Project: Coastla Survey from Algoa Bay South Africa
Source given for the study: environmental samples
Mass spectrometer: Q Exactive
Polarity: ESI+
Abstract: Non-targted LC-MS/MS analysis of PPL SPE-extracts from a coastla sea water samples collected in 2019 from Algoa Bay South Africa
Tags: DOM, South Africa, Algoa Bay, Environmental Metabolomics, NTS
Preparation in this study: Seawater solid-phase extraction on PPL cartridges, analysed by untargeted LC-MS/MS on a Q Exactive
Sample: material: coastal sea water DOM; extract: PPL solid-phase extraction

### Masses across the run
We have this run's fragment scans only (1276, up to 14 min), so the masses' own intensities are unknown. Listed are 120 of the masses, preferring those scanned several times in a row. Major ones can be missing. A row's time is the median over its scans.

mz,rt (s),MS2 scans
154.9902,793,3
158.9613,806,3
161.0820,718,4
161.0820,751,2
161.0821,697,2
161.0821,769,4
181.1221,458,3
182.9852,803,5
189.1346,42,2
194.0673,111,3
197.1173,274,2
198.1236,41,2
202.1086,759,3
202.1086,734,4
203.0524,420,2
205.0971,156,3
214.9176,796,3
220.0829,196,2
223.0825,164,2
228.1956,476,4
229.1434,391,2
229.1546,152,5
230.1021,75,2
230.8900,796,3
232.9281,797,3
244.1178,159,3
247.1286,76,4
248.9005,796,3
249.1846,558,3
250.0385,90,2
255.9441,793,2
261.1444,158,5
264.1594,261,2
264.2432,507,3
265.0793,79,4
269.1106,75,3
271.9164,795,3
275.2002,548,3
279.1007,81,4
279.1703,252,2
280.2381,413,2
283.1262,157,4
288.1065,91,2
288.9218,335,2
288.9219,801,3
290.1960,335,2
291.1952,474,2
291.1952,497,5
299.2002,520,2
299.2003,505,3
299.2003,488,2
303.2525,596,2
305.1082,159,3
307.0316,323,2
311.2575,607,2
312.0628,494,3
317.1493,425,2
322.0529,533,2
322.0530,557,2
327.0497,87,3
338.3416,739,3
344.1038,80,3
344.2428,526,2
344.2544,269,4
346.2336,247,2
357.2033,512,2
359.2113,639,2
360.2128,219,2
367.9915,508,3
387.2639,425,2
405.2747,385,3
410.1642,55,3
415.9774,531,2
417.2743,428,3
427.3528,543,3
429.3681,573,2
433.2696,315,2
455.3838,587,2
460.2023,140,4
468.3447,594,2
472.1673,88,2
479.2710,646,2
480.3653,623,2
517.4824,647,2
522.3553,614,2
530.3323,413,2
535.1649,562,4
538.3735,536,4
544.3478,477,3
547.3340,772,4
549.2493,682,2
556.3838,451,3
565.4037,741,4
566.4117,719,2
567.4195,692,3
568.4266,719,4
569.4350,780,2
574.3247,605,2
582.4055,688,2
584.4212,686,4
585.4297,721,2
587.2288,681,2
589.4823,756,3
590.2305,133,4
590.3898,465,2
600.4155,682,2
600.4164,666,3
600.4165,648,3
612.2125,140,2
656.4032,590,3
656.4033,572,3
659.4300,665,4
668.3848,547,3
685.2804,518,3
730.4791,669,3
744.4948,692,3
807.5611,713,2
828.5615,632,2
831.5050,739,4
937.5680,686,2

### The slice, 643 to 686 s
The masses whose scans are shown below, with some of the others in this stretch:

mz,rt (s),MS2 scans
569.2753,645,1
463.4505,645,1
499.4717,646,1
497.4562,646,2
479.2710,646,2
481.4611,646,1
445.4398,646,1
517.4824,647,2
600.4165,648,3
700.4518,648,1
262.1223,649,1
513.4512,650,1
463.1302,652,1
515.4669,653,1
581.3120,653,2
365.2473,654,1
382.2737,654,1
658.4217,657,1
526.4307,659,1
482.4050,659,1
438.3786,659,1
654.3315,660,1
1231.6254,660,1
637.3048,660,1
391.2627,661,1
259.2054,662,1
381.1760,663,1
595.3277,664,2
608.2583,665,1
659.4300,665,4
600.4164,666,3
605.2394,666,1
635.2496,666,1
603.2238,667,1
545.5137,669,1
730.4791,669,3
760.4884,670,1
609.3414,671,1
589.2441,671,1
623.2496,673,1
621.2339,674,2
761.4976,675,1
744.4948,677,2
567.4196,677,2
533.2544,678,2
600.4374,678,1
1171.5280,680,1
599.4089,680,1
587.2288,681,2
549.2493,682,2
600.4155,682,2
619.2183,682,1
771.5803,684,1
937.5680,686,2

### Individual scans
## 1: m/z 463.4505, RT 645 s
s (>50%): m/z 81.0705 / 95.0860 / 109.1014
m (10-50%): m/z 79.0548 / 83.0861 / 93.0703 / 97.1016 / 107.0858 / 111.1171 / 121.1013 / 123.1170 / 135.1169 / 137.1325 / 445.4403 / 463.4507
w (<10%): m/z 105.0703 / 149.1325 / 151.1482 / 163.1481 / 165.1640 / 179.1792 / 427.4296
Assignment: Ion formula C31H59O2+; adduct and structure open. Confidence 0.95.
Assigned peaks: 79.0548 C6H7+; 81.0705 C6H9+; 83.0861 C6H11+; 93.0703 C7H9+; 95.0860 C7H11+; 97.1016 C7H13+; 105.0703 C8H9+; 107.0858 C8H11+; 109.1014 C8H13+; 111.1171 C8H15+; 121.1013 C9H13+; 123.1170 C9H15+; 135.1169 C10H15+; 137.1325 C10H17+; 149.1325 C11H17+; 151.1482 C11H19+; 163.1481 C12H19+; 165.1640 C12H21+; 427.4296 C31H55+; 445.4403 C31H57O+; 463.4507 C31H59O2+ precursor

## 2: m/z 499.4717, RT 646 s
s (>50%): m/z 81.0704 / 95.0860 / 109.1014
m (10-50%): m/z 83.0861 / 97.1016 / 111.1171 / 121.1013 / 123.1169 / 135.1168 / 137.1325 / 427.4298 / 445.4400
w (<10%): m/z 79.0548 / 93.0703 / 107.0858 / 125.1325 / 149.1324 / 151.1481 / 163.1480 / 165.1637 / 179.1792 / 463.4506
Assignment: Ion formula C31H63O4+; adduct and structure open. Confidence 1.00.
Assigned peaks: 79.0548 C6H7+; 81.0704 C6H9+; 83.0861 C6H11+; 93.0703 C7H9+; 95.0860 C7H11+; 97.1016 C7H13+; 107.0858 C8H11+; 109.1014 C8H13+; 111.1171 C8H15+; 121.1013 C9H13+; 123.1169 C9H15+; 125.1325 C9H17+; 135.1168 C10H15+; 137.1325 C10H17+; 149.1324 C11H17+; 151.1481 C11H19+; 163.1480 C12H19+; 165.1637 C12H21+; 427.4298 C31H55+; 445.4400 C31H57O+; 463.4506 C31H59O2+

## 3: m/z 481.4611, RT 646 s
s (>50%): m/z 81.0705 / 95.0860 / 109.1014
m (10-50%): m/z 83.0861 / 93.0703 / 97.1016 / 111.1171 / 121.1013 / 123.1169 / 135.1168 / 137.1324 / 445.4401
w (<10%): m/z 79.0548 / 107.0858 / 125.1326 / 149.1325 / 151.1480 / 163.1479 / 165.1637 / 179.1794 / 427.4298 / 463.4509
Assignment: Ion formula C31H61O3+; adduct and structure open. Confidence 0.99.
Candidates, with the chance of each: 19,27-dimethyl-28-oxononacosanoic acid, CC(=O)C(C)CCCCCCCC(C)CCCCCCCCCCCCCCCCCC(=O)O as [M+H]+, p=6%; cyclohentriacontane-1,1,2,2-tetrol, OC1(O)CCCCCCCCCCCCCCCCCCCCCCCCCCCCCC1(O)O as [M+H-H2O]+, p=4%; other, p=90%
Assigned peaks: 79.0548 C6H7+; 81.0705 C6H9+; 83.0861 C6H11+; 93.0703 C7H9+; 95.0860 C7H11+; 97.1016 C7H13+; 107.0858 C8H11+; 109.1014 C8H13+; 111.1171 C8H15+; 121.1013 C9H13+; 123.1169 C9H15+; 135.1168 C10H15+; 137.1324 C10H17+; 149.1325 C11H17+; 151.1480 C11H19+; 163.1479 C12H19+; 165.1637 C12H21+; 427.4298 C31H55+; 445.4401 C31H57O+; 463.4509 C31H59O2+

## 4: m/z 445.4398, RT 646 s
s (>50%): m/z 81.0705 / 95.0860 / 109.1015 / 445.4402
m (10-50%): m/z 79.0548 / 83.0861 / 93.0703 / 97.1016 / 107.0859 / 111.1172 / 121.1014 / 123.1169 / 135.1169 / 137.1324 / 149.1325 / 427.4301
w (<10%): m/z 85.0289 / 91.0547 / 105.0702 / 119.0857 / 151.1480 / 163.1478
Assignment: Best ion formula, uncertain: C31H57O+. Confidence 0.83.
Assigned peaks: 79.0548 C6H7+; 81.0705 C6H9+; 83.0861 C6H11+; 91.0547 C7H7+; 93.0703 C7H9+; 95.0860 C7H11+; 97.1016 C7H13+; 105.0702 C8H9+; 107.0859 C8H11+; 109.1015 C8H13+; 111.1172 C8H15+; 119.0857 C9H11+; 121.1014 C9H13+; 123.1169 C9H15+; 135.1169 C10H15+; 137.1324 C10H17+; 149.1325 C11H17+; 151.1480 C11H19+; 163.1478 C12H19+; 427.4301 C31H55+; 445.4402 C31H57O+ precursor

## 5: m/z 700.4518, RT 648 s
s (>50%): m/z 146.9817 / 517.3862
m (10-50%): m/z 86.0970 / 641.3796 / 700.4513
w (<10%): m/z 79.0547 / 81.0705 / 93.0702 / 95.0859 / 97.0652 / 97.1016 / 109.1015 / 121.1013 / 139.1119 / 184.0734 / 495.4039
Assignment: Likely the lipid PC 27:1;O (C35H68NO9P, [M+Na]+). Confidence 0.84.
Assigned peaks: 81.0705 C6H9+; 86.0970 C5H12N+; 95.0859 C7H11+; 121.1013 C9H13+; 146.9817 C2H5NaO4P+; 517.3862 C30H54NaO5+; 641.3796 C32H59NaO9P+; 700.4513 C35H68NNaO9P+ precursor

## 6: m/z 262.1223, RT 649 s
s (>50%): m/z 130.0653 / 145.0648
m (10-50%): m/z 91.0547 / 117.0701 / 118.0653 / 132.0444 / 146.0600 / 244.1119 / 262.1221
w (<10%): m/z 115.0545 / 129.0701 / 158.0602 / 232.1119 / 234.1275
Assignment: Ion formula C18H16NO+; adduct and structure open. Confidence 1.00.
Assigned peaks: 91.0547 C7H7+; 117.0701 C9H9+; 118.0653 C8H8N+; 129.0701 C10H9+; 130.0653 C9H8N+; 132.0444 C8H6NO+; 145.0648 C10H9O+; 146.0600 C9H8NO+; 232.1119 C17H14N+; 234.1275 C17H16N+; 244.1119 C18H14N+; 262.1221 C18H16NO+ precursor

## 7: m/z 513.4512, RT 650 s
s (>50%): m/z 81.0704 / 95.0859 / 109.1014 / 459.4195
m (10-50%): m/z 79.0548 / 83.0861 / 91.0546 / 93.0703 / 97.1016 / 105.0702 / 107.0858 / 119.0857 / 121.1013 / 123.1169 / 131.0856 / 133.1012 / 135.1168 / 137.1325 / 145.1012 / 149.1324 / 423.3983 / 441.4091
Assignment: Ion C31H61O5+, likely [M+H]+ of C31H60O5; structure open. Confidence 0.84.
Assigned peaks: 79.0548 C6H7+; 81.0704 C6H9+; 83.0861 C6H11+; 91.0546 C7H7+; 93.0703 C7H9+; 95.0859 C7H11+; 97.1016 C7H13+; 105.0702 C8H9+; 107.0858 C8H11+; 109.1014 C8H13+; 119.0857 C9H11+; 121.1013 C9H13+; 123.1169 C9H15+; 131.0856 C10H11+; 133.1012 C10H13+; 135.1168 C10H15+; 137.1325 C10H17+; 145.1012 C11H13+; 149.1324 C11H17+; 423.3983 C31H51+; 441.4091 C31H53O+; 459.4195 C31H55O2+

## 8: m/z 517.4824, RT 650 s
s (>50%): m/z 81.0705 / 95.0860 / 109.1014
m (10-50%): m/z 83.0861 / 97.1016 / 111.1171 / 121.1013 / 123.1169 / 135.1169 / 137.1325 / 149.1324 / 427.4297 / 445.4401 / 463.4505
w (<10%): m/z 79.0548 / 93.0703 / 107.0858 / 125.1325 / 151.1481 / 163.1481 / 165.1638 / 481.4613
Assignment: Ion C31H65O5+, likely [M+H]+ of C31H64O5; structure open. Confidence 0.97. Class: Fatty Acyls.
Assigned peaks: 79.0548 C6H7+; 81.0705 C6H9+; 83.0861 C6H11+; 93.0703 C7H9+; 95.0860 C7H11+; 97.1016 C7H13+; 107.0858 C8H11+; 109.1014 C8H13+; 111.1171 C8H15+; 121.1013 C9H13+; 123.1169 C9H15+; 125.1325 C9H17+; 135.1169 C10H15+; 137.1325 C10H17+; 149.1324 C11H17+; 151.1481 C11H19+; 163.1481 C12H19+; 165.1638 C12H21+; 427.4297 C31H55+; 445.4401 C31H57O+; 463.4505 C31H59O2+; 481.4613 C31H61O3+

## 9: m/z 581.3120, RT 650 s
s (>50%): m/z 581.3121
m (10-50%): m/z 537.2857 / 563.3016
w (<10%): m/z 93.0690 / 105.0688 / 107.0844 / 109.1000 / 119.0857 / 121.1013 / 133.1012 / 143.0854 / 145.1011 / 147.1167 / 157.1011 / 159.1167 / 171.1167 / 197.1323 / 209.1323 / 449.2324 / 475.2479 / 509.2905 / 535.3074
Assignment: Precursor loses H2O to 563.3016, CH2O2 to 535.3074. Ranked ion formulas (unconfirmed): C34H45O8+ 0.67; C35H41N4O4+ 0.23. Assuming C34H45O8+: assigned ions: 563.3016 C34H43O7+, 537.2857 C32H41O7+, 535.3074 C33H43O6+, 509.2905 C31H41O6+, 475.2479 C30H35O5+, 449.2324 C28H33O5+, 209.1323 C16H17+, 197.1323 C15H17+, 171.1167 C13H15+, 159.1167 C12H15+, 157.1011 C12H13+, 147.1167 C11H15+, 145.1011 C11H13+, 143.0854 C11H11+, 133.1012 C10H13+, 121.1013 C9H13+, 119.0857 C9H11+, 93.0690 C7H9+.

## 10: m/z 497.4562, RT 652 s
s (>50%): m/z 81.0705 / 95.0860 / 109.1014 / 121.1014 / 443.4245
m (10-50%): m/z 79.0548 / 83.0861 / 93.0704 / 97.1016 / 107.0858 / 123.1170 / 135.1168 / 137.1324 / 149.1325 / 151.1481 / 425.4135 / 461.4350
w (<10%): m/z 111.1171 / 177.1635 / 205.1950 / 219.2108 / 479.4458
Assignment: Ion formula C31H61O4+; adduct and structure open. Confidence 0.99.
Assigned peaks: 79.0548 C6H7+; 81.0705 C6H9+; 83.0861 C6H11+; 93.0704 C7H9+; 95.0860 C7H11+; 97.1016 C7H13+; 107.0858 C8H11+; 109.1014 C8H13+; 111.1171 C8H15+; 121.1014 C9H13+; 123.1170 C9H15+; 135.1168 C10H15+; 137.1324 C10H17+; 149.1325 C11H17+; 151.1481 C11H19+; 177.1635 C13H21+; 205.1950 C15H25+; 219.2108 C16H27+; 425.4135 C31H53+; 443.4245 C31H55O+; 461.4350 C31H57O2+; 479.4458 C31H59O3+

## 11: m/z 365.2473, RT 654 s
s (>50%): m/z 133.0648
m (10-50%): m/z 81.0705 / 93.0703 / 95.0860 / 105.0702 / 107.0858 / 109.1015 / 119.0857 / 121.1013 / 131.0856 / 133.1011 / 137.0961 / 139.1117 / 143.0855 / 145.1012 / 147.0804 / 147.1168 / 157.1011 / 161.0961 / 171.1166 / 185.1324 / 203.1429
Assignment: Ion C25H33O2+, likely [M+H]+ of C25H32O2; structure open. Confidence 0.99. Class: Prenol lipids.
Candidates for C25H32O2 [M+H]+, with the chance of each: CC(C=O)=CC=CC=C(C)C=CC=C(C)C=CC1=C(C)C(=O)CCC1(C)C (in silico), p=9%; CC(C=CC1=C(O)CCCC1(C)C)=CC=CC(C)=Cc1ccc(O)c(C)c1, p=4%; other, p=87%
Assigned peaks: 81.0705 C6H9+; 93.0703 C7H9+; 95.0860 C7H11+; 105.0702 C8H9+; 107.0858 C8H11+; 109.1015 C8H13+; 119.0857 C9H11+; 121.1013 C9H13+; 131.0856 C10H11+; 133.0648 C9H9O+; 133.1011 C10H13+; 137.0961 C9H13O+; 139.1117 C9H15O+; 143.0855 C11H11+; 145.1012 C11H13+; 147.0804 C10H11O+; 147.1168 C11H15+; 157.1011 C12H13+; 161.0961 C11H13O+; 171.1166 C13H15+; 185.1324 C14H17+; 203.1429 C14H19O+

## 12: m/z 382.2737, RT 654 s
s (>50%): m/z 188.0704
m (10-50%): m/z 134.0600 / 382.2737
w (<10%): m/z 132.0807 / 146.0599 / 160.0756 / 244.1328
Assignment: Ion formula C25H36NO2+; adduct and structure open. Confidence 0.98.
Assigned peaks: 134.0600 C8H8NO+; 160.0756 C10H10NO+; 188.0704 C11H10NO2+; 382.2737 C25H36NO2+ precursor

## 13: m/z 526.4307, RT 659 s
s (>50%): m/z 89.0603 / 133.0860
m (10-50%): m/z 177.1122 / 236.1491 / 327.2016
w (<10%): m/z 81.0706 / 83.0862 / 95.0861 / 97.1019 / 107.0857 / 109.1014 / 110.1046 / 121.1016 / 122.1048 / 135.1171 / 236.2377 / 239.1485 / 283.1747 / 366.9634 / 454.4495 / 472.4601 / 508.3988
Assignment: Ion formula C27H60NO8+; adduct and structure open. Confidence 0.99. Class: Organooxygen compounds.
Assigned peaks: 81.0706 C6H9+; 83.0862 C6H11+; 95.0861 C7H11+; 109.1014 C8H13+; 236.1491 C10H22NO5+; 236.2377 C16H30N+; 327.2016 C14H31O8+

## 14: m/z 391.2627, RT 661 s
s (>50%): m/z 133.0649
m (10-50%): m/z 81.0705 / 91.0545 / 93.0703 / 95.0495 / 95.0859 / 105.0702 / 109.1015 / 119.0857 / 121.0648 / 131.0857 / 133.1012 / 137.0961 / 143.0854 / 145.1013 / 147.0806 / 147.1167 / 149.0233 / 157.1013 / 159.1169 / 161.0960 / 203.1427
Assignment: Best ion formula, uncertain: C27H35O2+. Confidence 0.61.
Candidates for C27H34O2 [M+H]+, with the chance of each: CC(C=CC=O)=CC=CC=C(C)C=CC=C(C)C=CC1=C(C)C(=O)CCC1(C)C (in silico), p=21%; other, p=79%
Assigned peaks: 81.0705 C6H9+; 91.0545 C7H7+; 93.0703 C7H9+; 95.0495 C6H7O+; 95.0859 C7H11+; 105.0702 C8H9+; 109.1015 C8H13+; 119.0857 C9H11+; 121.0648 C8H9O+; 131.0857 C10H11+; 133.0649 C9H9O+; 133.1012 C10H13+; 137.0961 C9H13O+; 143.0854 C11H11+; 145.1013 C11H13+; 147.0806 C10H11O+; 147.1167 C11H15+; 157.1013 C12H13+; 159.1169 C12H15+; 161.0960 C11H13O+; 203.1427 C14H19O+

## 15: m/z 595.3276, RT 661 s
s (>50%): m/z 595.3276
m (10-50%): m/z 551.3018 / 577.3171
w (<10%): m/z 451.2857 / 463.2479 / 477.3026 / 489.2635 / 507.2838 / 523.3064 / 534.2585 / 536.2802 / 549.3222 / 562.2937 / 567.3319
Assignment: Ion C36H43N4O4+, likely [M+H]+ of C36H42N4O4; structure open. Confidence 0.88. Class: Tetrapyrroles and derivatives.
Candidates for C36H42N4O4 [M+H]+, with the chance of each: CCCC1=C(C)c2cc3[nH]c(c(C)c4nc(c5c6[nH]c(cc1n2)c(CC)c6C(O)=C5)C(CCC(=O)O)C4C)c(C)c3C(C)O, p=7%; CCC1=C(C)c2cc3[nH]c(c(C)c4nc(c5c6[nH]c(cc1n2)c(CC)c6C(=O)C5)C(CCC(=O)OC)C4C)c(C)c3C(C)O, p=3%; other, p=90%
Assigned peaks: 523.3064 C33H39N4O2+; 549.3222 C35H41N4O2+; 551.3018 C34H39N4O3+; 567.3319 C35H43N4O3+; 577.3171 C36H41N4O3+; 595.3276 C36H43N4O4+ precursor

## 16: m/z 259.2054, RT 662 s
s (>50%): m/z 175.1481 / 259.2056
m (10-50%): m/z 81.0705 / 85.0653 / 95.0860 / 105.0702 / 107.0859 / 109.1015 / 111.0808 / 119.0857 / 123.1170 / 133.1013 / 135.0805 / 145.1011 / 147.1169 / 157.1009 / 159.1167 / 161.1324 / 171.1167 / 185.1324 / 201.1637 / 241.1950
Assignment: Ion formula C18H27O+; adduct and structure open. Confidence 1.00. Class: Prenol lipids.
Assigned peaks: 81.0705 C6H9+; 85.0653 C5H9O+; 95.0860 C7H11+; 105.0702 C8H9+; 107.0859 C8H11+; 109.1015 C8H13+; 111.0808 C7H11O+; 119.0857 C9H11+; 123.1170 C9H15+; 133.1013 C10H13+; 135.0805 C9H11O+; 145.1011 C11H13+; 147.1169 C11H15+; 157.1009 C12H13+; 159.1167 C12H15+; 161.1324 C12H17+; 171.1167 C13H15+; 175.1481 C13H19+; 185.1324 C14H17+; 201.1637 C15H21+; 241.1950 C18H25+; 259.2056 C18H27O+ precursor

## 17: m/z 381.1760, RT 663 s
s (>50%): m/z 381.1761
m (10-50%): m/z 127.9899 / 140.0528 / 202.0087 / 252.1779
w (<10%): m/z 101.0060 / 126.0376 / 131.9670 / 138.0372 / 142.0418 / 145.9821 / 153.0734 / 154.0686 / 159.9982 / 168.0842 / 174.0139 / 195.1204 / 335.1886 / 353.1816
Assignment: Ranked ion formulas (unconfirmed): C20H30ClN2OS+ 0.09.

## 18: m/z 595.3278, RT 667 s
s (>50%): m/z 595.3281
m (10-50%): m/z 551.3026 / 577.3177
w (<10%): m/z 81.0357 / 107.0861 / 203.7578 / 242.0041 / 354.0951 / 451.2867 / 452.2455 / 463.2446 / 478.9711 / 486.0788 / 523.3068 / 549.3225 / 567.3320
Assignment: Ion C36H43N4O4+, likely [M+H]+ of C36H42N4O4; structure open. Confidence 0.87. Class: Tetrapyrroles and derivatives.
Candidates for C36H42N4O4 [M+H]+, with the chance of each: CCCC1=C(C)c2cc3[nH]c(c(C)c4nc(c5c6[nH]c(cc1n2)c(CC)c6C(O)=C5)C(CCC(=O)O)C4C)c(C)c3C(C)O, p=7%; CCC1=C(C)c2cc3[nH]c(c(C)c4nc(c5c6[nH]c(cc1n2)c(CC)c6C(=O)C5)C(CCC(=O)OC)C4C)c(C)c3C(C)O, p=3%; other, p=90%
Assigned peaks: 107.0861 C8H11+; 451.2867 C30H35N4+; 523.3068 C33H39N4O2+; 549.3225 C35H41N4O2+; 551.3026 C34H39N4O3+; 567.3320 C35H43N4O3+; 577.3177 C36H41N4O3+; 595.3281 C36H43N4O4+ precursor

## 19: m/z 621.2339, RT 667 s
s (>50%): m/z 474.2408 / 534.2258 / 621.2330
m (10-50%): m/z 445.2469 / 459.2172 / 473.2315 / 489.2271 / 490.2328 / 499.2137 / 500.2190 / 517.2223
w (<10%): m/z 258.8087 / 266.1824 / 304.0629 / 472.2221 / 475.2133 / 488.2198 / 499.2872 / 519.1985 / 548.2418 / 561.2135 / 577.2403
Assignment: Best ion formula, uncertain: C35H33N4O7+. A better scan would help confirm this.

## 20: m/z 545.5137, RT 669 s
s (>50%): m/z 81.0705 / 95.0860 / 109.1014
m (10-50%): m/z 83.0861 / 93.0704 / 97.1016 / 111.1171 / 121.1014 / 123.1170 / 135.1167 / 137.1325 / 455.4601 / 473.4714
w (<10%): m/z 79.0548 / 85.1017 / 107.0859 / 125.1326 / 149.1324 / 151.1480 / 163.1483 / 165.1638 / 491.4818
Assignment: Ion C33H69O5+, likely [M+H]+ of C33H68O5; structure open. Confidence 0.98.
Assigned peaks: 79.0548 C6H7+; 81.0705 C6H9+; 83.0861 C6H11+; 85.1017 C6H13+; 93.0704 C7H9+; 95.0860 C7H11+; 97.1016 C7H13+; 107.0859 C8H11+; 109.1014 C8H13+; 111.1171 C8H15+; 121.1014 C9H13+; 123.1170 C9H15+; 125.1326 C9H17+; 135.1167 C10H15+; 137.1325 C10H17+; 149.1324 C11H17+; 151.1480 C11H19+; 163.1483 C12H19+; 165.1638 C12H21+; 455.4601 C33H59+; 473.4714 C33H61O+; 491.4818 C33H63O2+

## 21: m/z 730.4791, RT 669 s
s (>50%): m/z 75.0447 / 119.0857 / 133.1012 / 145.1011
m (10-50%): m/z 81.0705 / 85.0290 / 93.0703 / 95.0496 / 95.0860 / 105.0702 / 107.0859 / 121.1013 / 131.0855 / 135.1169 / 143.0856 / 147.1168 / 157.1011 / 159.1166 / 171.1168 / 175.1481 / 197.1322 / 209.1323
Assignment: Small ions: 171.1168 C13H15+, 159.1166 C12H15+, 157.1011 C12H13+, 147.1168 C11H15+, 145.1011 C11H13+, 143.0856 C11H11+, 135.1169 C10H15+, 133.1012 C10H13+, 131.0855 C10H11+, 121.1013 C9H13+, 119.0857 C9H11+, 107.0859 C8H11+, 105.0702 C8H9+, 95.0860 C7H11+, 95.0496 C6H7O+, 93.0703 C7H9+, 85.0290 C4H5O2+, 81.0705 C6H9+, 75.0447 C3H7O2+. Ranked ion formulas (unconfirmed): C42H69NO7P+ 0.34.

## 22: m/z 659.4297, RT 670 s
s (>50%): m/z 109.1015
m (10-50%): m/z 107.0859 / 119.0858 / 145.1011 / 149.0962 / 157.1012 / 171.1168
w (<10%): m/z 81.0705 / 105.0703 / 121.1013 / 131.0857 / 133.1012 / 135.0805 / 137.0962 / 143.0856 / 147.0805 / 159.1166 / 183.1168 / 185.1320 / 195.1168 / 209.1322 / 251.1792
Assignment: Putatively Fucoxanthin (C42H58O6, [M+H]+): CC(=O)OC1CC(C)(C)C(=C=CC(C)=CC=CC(C)=CC=CC=C(C)C=CC=C(C)C(=O)CC23OC2(C)CC(O)CC3(C)C)C(C)(O)C1. (Lipids and lipid-like molecules > Prenol lipids).
Assigned peaks: 81.0705 C6H9+; 105.0703 C8H9+; 107.0859 C8H11+; 109.1015 C8H13+; 119.0858 C9H11+; 121.1013 C9H13+; 131.0857 C10H11+; 133.1012 C10H13+; 135.0805 C9H11O+; 137.0962 C9H13O+; 143.0856 C11H11+; 145.1011 C11H13+; 147.0805 C10H11O+; 149.0962 C10H13O+; 157.1012 C12H13+; 159.1166 C12H15+; 171.1168 C13H15+; 183.1168 C14H15+; 185.1320 C14H17+; 195.1168 C15H15+; 209.1322 C16H17+; 251.1792 C19H23+

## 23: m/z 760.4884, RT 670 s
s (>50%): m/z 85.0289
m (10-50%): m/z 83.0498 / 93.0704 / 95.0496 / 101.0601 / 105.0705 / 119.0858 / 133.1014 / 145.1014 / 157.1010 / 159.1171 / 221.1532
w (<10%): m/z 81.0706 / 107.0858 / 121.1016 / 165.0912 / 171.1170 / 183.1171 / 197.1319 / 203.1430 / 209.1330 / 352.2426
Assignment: Small ions: 171.1170 C13H15+, 159.1171 C12H15+, 157.1010 C12H13+, 145.1014 C11H13+, 133.1014 C10H13+, 121.1016 C9H13+, 119.0858 C9H11+, 107.0858 C8H11+, 105.0705 C8H9+, 101.0601 C5H9O2+, 95.0496 C6H7O+, 93.0704 C7H9+, 85.0289 C4H5O2+, 83.0498 C5H7O+.

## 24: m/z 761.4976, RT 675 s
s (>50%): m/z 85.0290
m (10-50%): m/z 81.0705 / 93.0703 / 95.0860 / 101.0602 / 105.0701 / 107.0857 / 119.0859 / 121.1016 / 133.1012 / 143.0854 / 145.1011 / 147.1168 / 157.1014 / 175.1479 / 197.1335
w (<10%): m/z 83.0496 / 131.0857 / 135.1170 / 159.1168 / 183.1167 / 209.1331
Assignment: Small ions: 159.1168 C12H15+, 157.1014 C12H13+, 147.1168 C11H15+, 145.1011 C11H13+, 143.0854 C11H11+, 135.1170 C10H15+, 133.1012 C10H13+, 131.0857 C10H11+, 121.1016 C9H13+, 119.0859 C9H11+, 107.0857 C8H11+, 105.0701 C8H9+, 101.0602 C5H9O2+, 95.0860 C7H11+, 93.0703 C7H9+, 85.0290 C4H5O2+, 83.0496 C5H7O+.

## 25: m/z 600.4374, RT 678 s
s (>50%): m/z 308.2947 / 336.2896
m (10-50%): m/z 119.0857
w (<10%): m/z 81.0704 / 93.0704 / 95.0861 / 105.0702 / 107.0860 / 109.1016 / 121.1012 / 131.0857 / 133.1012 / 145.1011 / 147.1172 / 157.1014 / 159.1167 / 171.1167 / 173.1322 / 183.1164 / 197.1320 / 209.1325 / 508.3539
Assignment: Small ions: 173.1322 C13H17+, 171.1167 C13H15+, 159.1167 C12H15+, 157.1014 C12H13+, 145.1011 C11H13+, 133.1012 C10H13+, 131.0857 C10H11+, 121.1012 C9H13+, 119.0857 C9H11+, 109.1016 C8H13+, 107.0860 C8H11+, 105.0702 C8H9+, 93.0704 C7H9+, 81.0704 C6H9+. Ranked ion formulas (unconfirmed): C33H63NO6P+ 0.45.

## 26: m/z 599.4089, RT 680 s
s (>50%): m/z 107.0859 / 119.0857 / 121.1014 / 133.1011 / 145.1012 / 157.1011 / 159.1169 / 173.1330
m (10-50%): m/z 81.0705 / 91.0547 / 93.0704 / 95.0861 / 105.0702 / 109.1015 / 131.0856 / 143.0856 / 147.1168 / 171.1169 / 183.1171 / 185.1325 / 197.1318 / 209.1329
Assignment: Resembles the [M+H]+ spectrum of Astaxanthin (CC(C=CC=C(C)C=CC1C(C)C(=O)C(=O)CC1(C)C)=CC=CC=C(C)C=CC=C(C)C=CC1C(C)C(=O)C(=O)CC1(C)C, m/z 597.3938); the precursor differs by +H2. That gives C40H54O4 ([M+H]+). Reads as two more hydrogens (a reduced form). The formula is firmer than the structure.
Assigned peaks: 81.0705 C6H9+; 93.0704 C7H9+; 95.0861 C7H11+; 105.0702 C8H9+; 107.0859 C8H11+; 109.1015 C8H13+; 119.0857 C9H11+; 121.1014 C9H13+; 131.0856 C10H11+; 133.1011 C10H13+; 143.0856 C11H11+; 145.1012 C11H13+; 147.1168 C11H15+; 157.1011 C12H13+; 159.1169 C12H15+; 171.1169 C13H15+; 173.1330 C13H17+; 183.1171 C14H15+; 185.1325 C14H17+; 197.1318 C15H17+; 209.1329 C16H17+

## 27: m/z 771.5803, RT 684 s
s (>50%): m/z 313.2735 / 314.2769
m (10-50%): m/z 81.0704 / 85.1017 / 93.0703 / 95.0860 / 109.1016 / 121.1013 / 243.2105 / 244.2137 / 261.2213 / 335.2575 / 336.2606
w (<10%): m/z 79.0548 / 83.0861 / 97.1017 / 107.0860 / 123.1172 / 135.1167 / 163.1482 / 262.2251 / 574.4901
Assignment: Small ions: 163.1482 C12H19+, 135.1167 C10H15+, 123.1172 C9H15+, 121.1013 C9H13+, 109.1016 C8H13+, 107.0860 C8H11+, 97.1017 C7H13+, 95.0860 C7H11+, 93.0703 C7H9+, 85.1017 C6H13+, 83.0861 C6H11+, 81.0704 C6H9+, 79.0548 C6H7+.

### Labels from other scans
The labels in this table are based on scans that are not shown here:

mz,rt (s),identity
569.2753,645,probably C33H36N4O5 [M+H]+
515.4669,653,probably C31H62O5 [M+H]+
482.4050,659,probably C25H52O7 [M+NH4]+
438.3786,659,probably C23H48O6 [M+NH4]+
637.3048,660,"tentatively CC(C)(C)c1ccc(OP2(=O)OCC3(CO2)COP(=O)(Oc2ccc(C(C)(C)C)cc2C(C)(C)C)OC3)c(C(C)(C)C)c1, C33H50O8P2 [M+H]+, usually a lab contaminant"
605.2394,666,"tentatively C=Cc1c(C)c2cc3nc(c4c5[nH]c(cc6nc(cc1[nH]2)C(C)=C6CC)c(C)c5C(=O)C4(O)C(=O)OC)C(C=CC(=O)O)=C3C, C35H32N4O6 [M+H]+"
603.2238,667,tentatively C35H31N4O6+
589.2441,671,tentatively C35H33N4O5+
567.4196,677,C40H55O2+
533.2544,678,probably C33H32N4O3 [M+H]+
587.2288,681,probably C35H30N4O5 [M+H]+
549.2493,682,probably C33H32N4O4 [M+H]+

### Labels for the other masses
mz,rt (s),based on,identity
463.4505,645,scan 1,C31H59O2+
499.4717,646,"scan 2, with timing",probably [M+H-H2O]+ of the molecule that gives 517.4824 (C31H64O5)
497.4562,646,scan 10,C31H61O4+
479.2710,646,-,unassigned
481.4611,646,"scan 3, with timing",probably [M+H-2H2O]+ of the molecule that gives 517.4824 (C31H64O5)
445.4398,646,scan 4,tentatively C31H57O+
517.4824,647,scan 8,probably C31H64O5 [M+H]+
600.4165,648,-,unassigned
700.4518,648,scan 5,"likely PC 27:1;O, C35H68NO9P [M+Na]+"
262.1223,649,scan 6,C18H16NO+
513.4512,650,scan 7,probably C31H60O5 [M+H]+
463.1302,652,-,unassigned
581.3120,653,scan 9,unassigned
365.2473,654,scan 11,probably C25H32O2 [M+H]+
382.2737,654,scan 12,C25H36NO2+
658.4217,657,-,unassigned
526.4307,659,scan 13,C27H60NO8+
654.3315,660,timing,"probably [M+NH4]+ of the molecule that gives 637.3048 (C33H50O8P2), usually a lab contaminant"
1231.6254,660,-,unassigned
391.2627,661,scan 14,tentatively C27H35O2+
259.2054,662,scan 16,C18H27O+
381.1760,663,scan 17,unassigned
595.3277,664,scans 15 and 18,probably C36H42N4O4 [M+H]+
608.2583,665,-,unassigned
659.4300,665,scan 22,"putatively Fucoxanthin, C42H58O6 [M+H]+"
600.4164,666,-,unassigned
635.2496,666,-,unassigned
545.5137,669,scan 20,probably C33H68O5 [M+H]+
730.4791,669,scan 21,unassigned
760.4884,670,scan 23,unassigned
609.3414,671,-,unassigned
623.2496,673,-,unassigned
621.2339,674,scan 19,tentatively C35H33N4O7+
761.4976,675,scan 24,unassigned
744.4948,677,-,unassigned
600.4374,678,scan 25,unassigned
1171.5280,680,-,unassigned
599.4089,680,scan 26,probably C40H54O4 [M+H]+
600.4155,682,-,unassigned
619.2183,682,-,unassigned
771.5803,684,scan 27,unassigned
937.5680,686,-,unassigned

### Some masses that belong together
- At 647 s, 3 masses probably come from one molecule, C31H64O5: 517.4824 [M+H]+, 499.4717 [M+H-H2O]+ and 481.4611 [M+H-2H2O]+.
- At 660 s, 2 masses probably come from one molecule, tentatively CC(C)(C)c1ccc(OP2(=O)OCC3(CO2)COP(=O)(Oc2ccc(C(C)(C)C)cc2C(C)(C)C)OC3)c(C(C)(C)C)c1 (C33H50O8P2), usually a lab contaminant: 637.3048 [M+H]+ and 654.3315 [M+NH4]+.